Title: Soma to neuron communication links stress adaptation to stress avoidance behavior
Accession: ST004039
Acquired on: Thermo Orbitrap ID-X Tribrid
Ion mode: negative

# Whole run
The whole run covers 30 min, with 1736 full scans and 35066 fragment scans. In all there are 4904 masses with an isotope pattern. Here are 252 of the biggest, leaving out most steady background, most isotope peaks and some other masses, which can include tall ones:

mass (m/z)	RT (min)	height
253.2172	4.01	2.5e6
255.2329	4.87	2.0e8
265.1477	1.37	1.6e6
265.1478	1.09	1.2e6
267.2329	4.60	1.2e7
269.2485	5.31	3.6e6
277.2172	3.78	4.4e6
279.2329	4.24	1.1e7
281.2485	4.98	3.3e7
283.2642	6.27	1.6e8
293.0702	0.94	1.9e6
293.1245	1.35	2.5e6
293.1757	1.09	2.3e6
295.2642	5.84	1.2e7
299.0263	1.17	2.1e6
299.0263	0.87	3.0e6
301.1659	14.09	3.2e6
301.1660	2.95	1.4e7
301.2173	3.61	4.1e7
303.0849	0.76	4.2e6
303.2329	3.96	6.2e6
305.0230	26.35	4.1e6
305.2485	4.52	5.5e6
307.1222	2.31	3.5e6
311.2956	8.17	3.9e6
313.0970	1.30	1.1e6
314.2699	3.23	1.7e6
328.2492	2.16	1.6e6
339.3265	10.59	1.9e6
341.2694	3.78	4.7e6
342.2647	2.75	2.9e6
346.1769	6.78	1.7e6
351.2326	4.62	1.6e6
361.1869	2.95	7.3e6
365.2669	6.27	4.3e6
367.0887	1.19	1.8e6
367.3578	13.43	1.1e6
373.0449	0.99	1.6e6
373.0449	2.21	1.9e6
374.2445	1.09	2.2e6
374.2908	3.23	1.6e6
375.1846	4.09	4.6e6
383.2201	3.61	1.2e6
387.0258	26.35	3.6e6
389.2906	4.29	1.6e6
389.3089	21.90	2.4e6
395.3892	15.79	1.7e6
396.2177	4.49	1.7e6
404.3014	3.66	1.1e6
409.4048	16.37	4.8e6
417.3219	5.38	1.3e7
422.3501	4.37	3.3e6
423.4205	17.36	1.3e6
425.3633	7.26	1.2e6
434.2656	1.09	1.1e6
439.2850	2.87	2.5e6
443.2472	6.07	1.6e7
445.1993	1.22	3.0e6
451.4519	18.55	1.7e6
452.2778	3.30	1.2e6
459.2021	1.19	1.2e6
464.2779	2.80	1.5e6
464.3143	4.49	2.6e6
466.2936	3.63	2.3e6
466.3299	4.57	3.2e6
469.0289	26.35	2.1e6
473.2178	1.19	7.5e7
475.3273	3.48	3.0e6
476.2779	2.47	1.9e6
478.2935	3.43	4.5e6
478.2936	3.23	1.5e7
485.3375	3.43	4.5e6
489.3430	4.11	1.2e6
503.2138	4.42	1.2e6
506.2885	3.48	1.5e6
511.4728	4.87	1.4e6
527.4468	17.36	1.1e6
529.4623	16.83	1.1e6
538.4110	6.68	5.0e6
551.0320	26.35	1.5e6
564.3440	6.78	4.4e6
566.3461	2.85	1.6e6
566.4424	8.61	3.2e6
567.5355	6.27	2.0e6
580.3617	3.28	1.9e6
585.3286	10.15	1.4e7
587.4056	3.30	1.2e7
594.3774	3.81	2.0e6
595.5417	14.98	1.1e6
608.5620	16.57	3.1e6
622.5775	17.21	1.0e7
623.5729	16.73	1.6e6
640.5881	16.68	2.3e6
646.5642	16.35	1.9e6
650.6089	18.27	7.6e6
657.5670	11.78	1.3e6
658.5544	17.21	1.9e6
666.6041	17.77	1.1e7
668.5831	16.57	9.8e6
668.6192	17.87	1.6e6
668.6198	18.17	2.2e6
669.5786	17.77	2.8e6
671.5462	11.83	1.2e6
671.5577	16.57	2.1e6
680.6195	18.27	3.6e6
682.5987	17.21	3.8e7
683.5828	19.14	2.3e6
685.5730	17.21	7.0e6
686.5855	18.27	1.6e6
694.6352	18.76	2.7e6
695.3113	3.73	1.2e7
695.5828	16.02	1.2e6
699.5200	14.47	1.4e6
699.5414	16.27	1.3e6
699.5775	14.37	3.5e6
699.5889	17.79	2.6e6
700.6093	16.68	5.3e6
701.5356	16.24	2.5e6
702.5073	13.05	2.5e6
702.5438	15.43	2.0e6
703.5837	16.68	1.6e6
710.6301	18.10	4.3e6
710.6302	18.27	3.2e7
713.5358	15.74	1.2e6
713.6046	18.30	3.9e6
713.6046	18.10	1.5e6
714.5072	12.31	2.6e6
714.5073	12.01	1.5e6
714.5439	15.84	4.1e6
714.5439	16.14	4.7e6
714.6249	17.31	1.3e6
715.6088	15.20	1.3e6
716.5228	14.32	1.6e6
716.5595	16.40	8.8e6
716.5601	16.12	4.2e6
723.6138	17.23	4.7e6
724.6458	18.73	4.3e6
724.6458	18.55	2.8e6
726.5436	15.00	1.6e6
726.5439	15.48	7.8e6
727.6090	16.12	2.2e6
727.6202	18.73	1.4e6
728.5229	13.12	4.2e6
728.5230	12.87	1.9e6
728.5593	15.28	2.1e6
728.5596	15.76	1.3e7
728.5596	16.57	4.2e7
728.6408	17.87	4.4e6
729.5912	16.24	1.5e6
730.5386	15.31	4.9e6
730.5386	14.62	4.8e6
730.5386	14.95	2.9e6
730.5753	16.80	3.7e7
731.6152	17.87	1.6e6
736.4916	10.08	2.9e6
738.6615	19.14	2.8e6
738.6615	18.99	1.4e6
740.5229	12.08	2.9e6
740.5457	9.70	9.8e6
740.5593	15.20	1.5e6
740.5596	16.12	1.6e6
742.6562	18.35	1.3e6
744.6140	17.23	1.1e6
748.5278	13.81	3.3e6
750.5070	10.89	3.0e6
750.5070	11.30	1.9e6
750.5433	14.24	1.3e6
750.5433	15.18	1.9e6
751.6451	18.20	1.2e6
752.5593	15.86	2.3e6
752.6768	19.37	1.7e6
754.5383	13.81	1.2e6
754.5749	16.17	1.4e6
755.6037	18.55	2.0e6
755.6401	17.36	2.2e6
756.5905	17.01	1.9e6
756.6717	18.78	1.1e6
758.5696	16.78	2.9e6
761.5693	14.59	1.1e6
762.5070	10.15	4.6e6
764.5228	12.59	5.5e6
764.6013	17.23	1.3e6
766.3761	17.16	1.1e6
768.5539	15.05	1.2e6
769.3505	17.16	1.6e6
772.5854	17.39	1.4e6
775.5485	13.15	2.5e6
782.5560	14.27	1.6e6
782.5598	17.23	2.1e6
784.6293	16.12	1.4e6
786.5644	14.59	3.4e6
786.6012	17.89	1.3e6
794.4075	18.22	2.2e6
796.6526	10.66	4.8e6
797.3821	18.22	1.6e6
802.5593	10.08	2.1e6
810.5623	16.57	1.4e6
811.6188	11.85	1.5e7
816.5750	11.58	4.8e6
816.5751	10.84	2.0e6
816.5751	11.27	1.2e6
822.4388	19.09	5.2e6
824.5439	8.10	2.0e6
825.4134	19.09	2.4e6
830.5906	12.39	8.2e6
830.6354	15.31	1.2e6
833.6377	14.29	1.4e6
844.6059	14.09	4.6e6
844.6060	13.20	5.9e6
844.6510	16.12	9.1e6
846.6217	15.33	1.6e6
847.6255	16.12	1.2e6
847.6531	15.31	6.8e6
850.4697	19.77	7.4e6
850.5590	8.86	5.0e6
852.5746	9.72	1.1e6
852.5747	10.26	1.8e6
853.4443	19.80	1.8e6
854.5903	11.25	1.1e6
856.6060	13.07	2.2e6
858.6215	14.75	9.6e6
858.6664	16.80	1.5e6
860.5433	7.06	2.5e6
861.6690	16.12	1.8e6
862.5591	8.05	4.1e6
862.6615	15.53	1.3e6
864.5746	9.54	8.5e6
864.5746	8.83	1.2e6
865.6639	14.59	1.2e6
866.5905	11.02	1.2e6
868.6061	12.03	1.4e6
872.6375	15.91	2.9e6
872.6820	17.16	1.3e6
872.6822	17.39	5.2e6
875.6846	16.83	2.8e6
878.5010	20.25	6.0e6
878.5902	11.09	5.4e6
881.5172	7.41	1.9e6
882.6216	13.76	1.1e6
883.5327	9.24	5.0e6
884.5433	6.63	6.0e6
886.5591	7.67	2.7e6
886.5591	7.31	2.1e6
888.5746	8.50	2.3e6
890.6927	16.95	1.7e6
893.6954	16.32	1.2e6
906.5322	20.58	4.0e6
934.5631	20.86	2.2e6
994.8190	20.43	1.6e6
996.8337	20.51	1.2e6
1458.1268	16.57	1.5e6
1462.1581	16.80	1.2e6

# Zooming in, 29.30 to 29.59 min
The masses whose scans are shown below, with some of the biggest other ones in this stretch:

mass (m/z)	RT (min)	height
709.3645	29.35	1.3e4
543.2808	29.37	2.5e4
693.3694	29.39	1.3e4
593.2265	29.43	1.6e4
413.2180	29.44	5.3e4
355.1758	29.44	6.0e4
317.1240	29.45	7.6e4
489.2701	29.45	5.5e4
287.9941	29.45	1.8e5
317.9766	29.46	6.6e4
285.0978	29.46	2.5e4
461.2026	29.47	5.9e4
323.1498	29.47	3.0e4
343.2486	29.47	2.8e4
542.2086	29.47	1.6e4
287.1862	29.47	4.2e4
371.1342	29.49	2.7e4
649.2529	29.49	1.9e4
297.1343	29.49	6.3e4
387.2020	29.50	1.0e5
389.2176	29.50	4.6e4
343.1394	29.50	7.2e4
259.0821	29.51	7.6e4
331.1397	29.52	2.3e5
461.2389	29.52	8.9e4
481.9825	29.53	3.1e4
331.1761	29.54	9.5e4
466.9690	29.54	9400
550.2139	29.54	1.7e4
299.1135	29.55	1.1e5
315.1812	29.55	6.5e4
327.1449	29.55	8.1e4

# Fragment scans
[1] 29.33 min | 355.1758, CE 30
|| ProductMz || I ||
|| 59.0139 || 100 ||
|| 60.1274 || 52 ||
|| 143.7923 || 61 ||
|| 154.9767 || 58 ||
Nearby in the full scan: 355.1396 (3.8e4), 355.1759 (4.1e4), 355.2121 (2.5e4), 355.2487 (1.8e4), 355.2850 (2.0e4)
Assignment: Best ion formula, uncertain: C18H27O7-. A better scan would help confirm this. Much of the strong signal is not assigned to this ion. The spectrum may be mixed.

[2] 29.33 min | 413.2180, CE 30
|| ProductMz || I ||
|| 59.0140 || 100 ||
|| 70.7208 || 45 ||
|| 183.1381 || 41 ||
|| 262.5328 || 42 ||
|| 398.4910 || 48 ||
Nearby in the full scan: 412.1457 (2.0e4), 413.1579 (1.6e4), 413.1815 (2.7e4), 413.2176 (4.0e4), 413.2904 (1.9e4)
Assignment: Best ion formula, uncertain: C21H33O8-. A better scan would help confirm this. (p = 0.83) The spectrum may be mixed.
Peaks: m/z 183.1381 C11H19O2- | m/z 59.0140 C2H3O2-

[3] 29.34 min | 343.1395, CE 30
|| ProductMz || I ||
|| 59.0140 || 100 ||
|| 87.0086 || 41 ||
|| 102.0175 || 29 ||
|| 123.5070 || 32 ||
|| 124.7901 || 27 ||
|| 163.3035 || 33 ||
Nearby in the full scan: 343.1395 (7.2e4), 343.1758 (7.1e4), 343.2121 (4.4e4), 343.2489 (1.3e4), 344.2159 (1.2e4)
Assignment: Composition C16H23O8-; not identified further. A better scan would help confirm this. (p = 0.91) The spectrum may be mixed.
Peaks: m/z 87.0086 C3H3O3- | m/z 59.0140 C2H3O2-

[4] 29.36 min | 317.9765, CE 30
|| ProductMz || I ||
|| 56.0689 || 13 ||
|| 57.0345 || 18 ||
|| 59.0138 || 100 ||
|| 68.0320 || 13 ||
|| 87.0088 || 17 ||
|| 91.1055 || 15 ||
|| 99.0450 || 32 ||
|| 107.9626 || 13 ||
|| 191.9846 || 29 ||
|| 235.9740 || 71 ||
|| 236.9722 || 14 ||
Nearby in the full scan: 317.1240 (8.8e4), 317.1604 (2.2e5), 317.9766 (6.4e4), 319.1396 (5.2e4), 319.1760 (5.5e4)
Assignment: Probably not a sample metabolite as such: salt cluster ion, C6H11NO8PNaK-. A better scan would help confirm this. (p = 0.93) The spectrum may be mixed.

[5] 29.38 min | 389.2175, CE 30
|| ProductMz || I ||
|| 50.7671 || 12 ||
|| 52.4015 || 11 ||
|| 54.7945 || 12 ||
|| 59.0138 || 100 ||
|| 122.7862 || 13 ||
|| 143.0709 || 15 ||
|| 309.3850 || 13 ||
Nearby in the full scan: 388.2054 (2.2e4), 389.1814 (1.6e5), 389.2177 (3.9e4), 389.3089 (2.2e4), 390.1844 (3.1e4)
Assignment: Best ion formula, uncertain: C19H33O8-. (p = 0.89) The spectrum may be mixed.
Peaks: m/z 143.0709 C7H11O3- | m/z 59.0138 C2H3O2-

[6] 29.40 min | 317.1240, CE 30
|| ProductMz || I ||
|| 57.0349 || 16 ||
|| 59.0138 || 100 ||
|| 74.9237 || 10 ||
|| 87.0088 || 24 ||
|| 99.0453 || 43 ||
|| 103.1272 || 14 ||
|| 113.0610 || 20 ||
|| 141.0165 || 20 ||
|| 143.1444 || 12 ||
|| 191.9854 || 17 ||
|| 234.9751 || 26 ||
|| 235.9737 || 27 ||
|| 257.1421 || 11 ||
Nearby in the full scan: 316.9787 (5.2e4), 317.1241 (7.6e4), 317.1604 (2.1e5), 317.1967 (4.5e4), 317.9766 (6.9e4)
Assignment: Composition C14H21O8-; not identified further. A better scan would help confirm this. (p = 0.96) The spectrum may be mixed.
Peaks: m/z 113.0610 C6H9O2- | m/z 99.0453 C5H7O2- | m/z 87.0088 C3H3O3- | m/z 59.0138 C2H3O2- | m/z 57.0349 C3H5O-

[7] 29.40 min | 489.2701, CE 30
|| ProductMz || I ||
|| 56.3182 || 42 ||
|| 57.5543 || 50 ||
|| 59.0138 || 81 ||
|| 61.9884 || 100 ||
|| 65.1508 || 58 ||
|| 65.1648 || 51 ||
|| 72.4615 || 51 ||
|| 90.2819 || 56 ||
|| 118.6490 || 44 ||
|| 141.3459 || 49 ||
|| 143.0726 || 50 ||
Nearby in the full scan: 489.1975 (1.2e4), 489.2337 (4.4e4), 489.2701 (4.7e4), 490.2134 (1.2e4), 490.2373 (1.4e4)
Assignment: Best ion formula, uncertain: C24H41O10-. A better scan would help confirm this. Much of the strong signal is not assigned to this ion. The spectrum may be mixed.

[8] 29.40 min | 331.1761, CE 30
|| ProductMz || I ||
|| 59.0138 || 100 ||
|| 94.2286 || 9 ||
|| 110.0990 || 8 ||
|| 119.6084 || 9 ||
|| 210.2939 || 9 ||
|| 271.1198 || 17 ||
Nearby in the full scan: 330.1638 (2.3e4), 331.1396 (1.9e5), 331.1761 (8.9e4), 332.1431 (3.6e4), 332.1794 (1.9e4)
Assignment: Composition C16H27O7-; not identified further. (p = 0.91) The spectrum may be mixed.
Peaks: m/z 59.0138 C2H3O2-

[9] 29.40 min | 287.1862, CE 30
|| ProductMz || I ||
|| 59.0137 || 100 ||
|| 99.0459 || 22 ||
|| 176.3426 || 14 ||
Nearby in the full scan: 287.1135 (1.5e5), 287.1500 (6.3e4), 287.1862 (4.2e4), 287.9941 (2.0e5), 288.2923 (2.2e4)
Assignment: Best ion formula, uncertain: C15H27O5-. (p = 0.90) The spectrum may be mixed.
Peaks: m/z 99.0459 C5H7O2- | m/z 59.0137 C2H3O2-

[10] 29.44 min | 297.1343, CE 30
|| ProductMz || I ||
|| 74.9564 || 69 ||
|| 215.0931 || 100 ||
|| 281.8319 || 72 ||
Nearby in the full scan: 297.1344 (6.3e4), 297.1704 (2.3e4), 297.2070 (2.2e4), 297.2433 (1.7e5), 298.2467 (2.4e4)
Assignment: Best ion formula, uncertain: C15H21O6-. A better scan would help confirm this. The spectrum may be mixed.

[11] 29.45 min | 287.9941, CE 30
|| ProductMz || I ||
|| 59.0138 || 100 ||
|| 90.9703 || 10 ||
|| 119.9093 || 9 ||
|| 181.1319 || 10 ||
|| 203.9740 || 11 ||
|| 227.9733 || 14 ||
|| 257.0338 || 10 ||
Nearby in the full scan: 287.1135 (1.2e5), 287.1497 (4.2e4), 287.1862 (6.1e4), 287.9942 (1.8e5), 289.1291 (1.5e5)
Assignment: Mass differences fit C2H4O2 to 227.9733. Formula: undetermined. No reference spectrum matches.

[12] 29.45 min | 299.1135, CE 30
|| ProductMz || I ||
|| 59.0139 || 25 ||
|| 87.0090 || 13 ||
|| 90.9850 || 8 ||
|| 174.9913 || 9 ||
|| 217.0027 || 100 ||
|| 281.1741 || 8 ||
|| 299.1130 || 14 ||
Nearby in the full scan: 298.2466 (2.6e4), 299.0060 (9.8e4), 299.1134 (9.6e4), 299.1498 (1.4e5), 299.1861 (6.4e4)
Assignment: Best ion formula, uncertain: C14H19O7-. Another ion of the same compound would help confirm this. The spectrum may be mixed.

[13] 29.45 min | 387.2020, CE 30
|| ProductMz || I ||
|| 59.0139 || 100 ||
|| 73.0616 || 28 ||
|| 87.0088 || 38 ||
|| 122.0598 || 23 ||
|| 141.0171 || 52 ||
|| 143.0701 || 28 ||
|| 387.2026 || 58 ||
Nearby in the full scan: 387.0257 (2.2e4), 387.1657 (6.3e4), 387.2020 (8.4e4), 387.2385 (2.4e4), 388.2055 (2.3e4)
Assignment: Best ion formula, uncertain: C19H31O8-. A better scan would help confirm this. (p = 0.85) The spectrum may be mixed.
Peaks: m/z 387.2026 C19H31O8- precursor | m/z 87.0088 C3H3O3- | m/z 59.0139 C2H3O2-

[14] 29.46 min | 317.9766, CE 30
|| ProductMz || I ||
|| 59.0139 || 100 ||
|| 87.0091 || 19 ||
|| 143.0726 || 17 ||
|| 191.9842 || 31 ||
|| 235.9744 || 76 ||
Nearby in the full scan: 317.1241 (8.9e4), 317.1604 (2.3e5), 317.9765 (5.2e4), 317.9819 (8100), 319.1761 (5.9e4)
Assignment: Probably not a sample metabolite as such: salt cluster ion, C6H11NO8PNaK-. A better scan would help confirm this. (p = 0.93) The spectrum may be mixed.

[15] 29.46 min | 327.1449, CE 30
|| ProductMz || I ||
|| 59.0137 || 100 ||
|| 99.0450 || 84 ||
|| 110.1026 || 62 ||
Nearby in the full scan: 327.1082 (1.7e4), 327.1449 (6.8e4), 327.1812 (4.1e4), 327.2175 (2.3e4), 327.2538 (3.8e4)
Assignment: Best ion formula, uncertain: C16H23O7-. (p = 0.86) The spectrum may be mixed.
Peaks: m/z 99.0450 C5H7O2- | m/z 59.0137 C2H3O2-

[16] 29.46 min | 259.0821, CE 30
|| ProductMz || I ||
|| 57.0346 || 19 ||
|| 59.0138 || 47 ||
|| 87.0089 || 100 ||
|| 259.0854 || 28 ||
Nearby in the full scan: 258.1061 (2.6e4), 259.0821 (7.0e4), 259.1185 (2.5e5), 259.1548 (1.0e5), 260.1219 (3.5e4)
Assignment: Composition C11H15O7-; not identified further. (p = 0.99).
Peaks: m/z 87.0089 C3H3O3- | m/z 59.0138 C2H3O2- | m/z 57.0346 C3H5O-

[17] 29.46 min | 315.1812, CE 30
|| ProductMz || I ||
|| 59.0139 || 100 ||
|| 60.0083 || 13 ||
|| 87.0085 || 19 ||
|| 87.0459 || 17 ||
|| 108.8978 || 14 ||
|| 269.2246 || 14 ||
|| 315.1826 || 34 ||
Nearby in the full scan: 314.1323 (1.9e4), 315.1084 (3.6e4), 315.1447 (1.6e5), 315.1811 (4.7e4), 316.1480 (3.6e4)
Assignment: Composition C16H27O6-; not identified further. (p = 0.99).
Peaks: m/z 315.1826 C16H27O6- precursor | m/z 87.0459 C4H7O2- | m/z 87.0085 C3H3O3- | m/z 59.0139 C2H3O2-

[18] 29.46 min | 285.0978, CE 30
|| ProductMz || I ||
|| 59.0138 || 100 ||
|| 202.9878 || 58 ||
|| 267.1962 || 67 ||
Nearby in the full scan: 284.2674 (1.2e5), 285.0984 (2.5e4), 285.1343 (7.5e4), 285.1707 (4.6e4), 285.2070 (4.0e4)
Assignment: Best ion formula, uncertain: C13H17O7-. A better scan would help confirm this. The spectrum may be mixed.

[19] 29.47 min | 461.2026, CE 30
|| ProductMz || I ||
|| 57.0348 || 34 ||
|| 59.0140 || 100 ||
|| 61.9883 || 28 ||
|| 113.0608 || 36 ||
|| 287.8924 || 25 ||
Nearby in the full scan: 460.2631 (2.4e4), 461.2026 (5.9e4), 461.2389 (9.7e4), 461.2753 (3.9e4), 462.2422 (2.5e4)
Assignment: Composition C21H33O11-; not identified further. (p = 0.94).
Peaks: m/z 113.0608 C6H9O2- | m/z 59.0140 C2H3O2- | m/z 57.0348 C3H5O-

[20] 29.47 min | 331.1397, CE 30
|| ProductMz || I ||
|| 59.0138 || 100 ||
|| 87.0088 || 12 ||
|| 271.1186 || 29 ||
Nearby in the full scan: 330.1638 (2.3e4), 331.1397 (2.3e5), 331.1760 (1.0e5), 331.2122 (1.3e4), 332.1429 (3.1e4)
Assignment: Composition C15H23O8-; not identified further. (p = 0.99).
Peaks: m/z 271.1186 C13H19O6- (loss of C2H4O2) | m/z 87.0088 C3H3O3- | m/z 59.0138 C2H3O2-

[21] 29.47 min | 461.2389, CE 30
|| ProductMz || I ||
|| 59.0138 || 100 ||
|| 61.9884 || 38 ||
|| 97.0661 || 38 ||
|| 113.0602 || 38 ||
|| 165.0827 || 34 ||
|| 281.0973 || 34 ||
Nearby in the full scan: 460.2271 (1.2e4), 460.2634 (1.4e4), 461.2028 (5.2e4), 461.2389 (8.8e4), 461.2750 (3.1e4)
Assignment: Composition C22H37O10-; not identified further. A better scan would help confirm this. (p = 0.94) The spectrum may be mixed.
Peaks: m/z 113.0602 C6H9O2- | m/z 97.0661 C6H9O- | m/z 59.0138 C2H3O2-

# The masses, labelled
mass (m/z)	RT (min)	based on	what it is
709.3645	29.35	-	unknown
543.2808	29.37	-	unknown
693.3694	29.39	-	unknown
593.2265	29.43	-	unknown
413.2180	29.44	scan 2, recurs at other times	tentatively C21H33O8- (the spectrum may be mixed) (perhaps background, or a peak's tail)
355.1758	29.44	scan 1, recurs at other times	tentatively C18H27O7- (the spectrum may be mixed) (perhaps background, or a peak's tail)
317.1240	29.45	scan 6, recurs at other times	probably C14H21O8- (the spectrum may be mixed) (perhaps background, or a peak's tail)
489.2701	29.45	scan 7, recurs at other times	tentatively C24H41O10- (the spectrum may be mixed) (perhaps background, or a peak's tail)
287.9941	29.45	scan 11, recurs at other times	unknown (perhaps background, or a peak's tail)
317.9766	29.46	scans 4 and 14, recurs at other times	probably a salt cluster ion (perhaps background, or a peak's tail)
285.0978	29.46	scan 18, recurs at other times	tentatively C13H17O7- (the spectrum may be mixed) (perhaps background, or a peak's tail)
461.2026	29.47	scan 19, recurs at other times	C21H33O11- (perhaps background, or a peak's tail)
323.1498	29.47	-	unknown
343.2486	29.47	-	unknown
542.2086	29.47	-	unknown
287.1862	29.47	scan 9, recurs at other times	tentatively C15H27O5- (the spectrum may be mixed) (perhaps background, or a peak's tail)
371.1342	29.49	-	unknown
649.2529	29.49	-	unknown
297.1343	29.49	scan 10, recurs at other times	tentatively C15H21O6- (the spectrum may be mixed) (perhaps background, or a peak's tail)
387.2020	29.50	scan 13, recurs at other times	tentatively C19H31O8- (the spectrum may be mixed) (perhaps background, or a peak's tail)
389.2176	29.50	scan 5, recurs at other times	tentatively C19H33O8- (the spectrum may be mixed) (perhaps background, or a peak's tail)
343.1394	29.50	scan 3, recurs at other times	probably C16H23O8- (the spectrum may be mixed) (perhaps background, or a peak's tail)
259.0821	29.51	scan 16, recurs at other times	C11H15O7- (perhaps background, or a peak's tail)
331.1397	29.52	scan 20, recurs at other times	C15H23O8- (perhaps background, or a peak's tail)
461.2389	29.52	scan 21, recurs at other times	probably C22H37O10- (the spectrum may be mixed) (perhaps background, or a peak's tail)
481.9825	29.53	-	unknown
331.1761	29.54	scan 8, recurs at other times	C16H27O7- (the spectrum may be mixed) (perhaps background, or a peak's tail)
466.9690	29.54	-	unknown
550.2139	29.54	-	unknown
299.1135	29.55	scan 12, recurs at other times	tentatively C14H19O7- (the spectrum may be mixed) (perhaps background, or a peak's tail)
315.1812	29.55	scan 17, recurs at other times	C16H27O6- (perhaps background, or a peak's tail)
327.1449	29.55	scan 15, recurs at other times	tentatively C16H23O7- (the spectrum may be mixed) (perhaps background, or a peak's tail)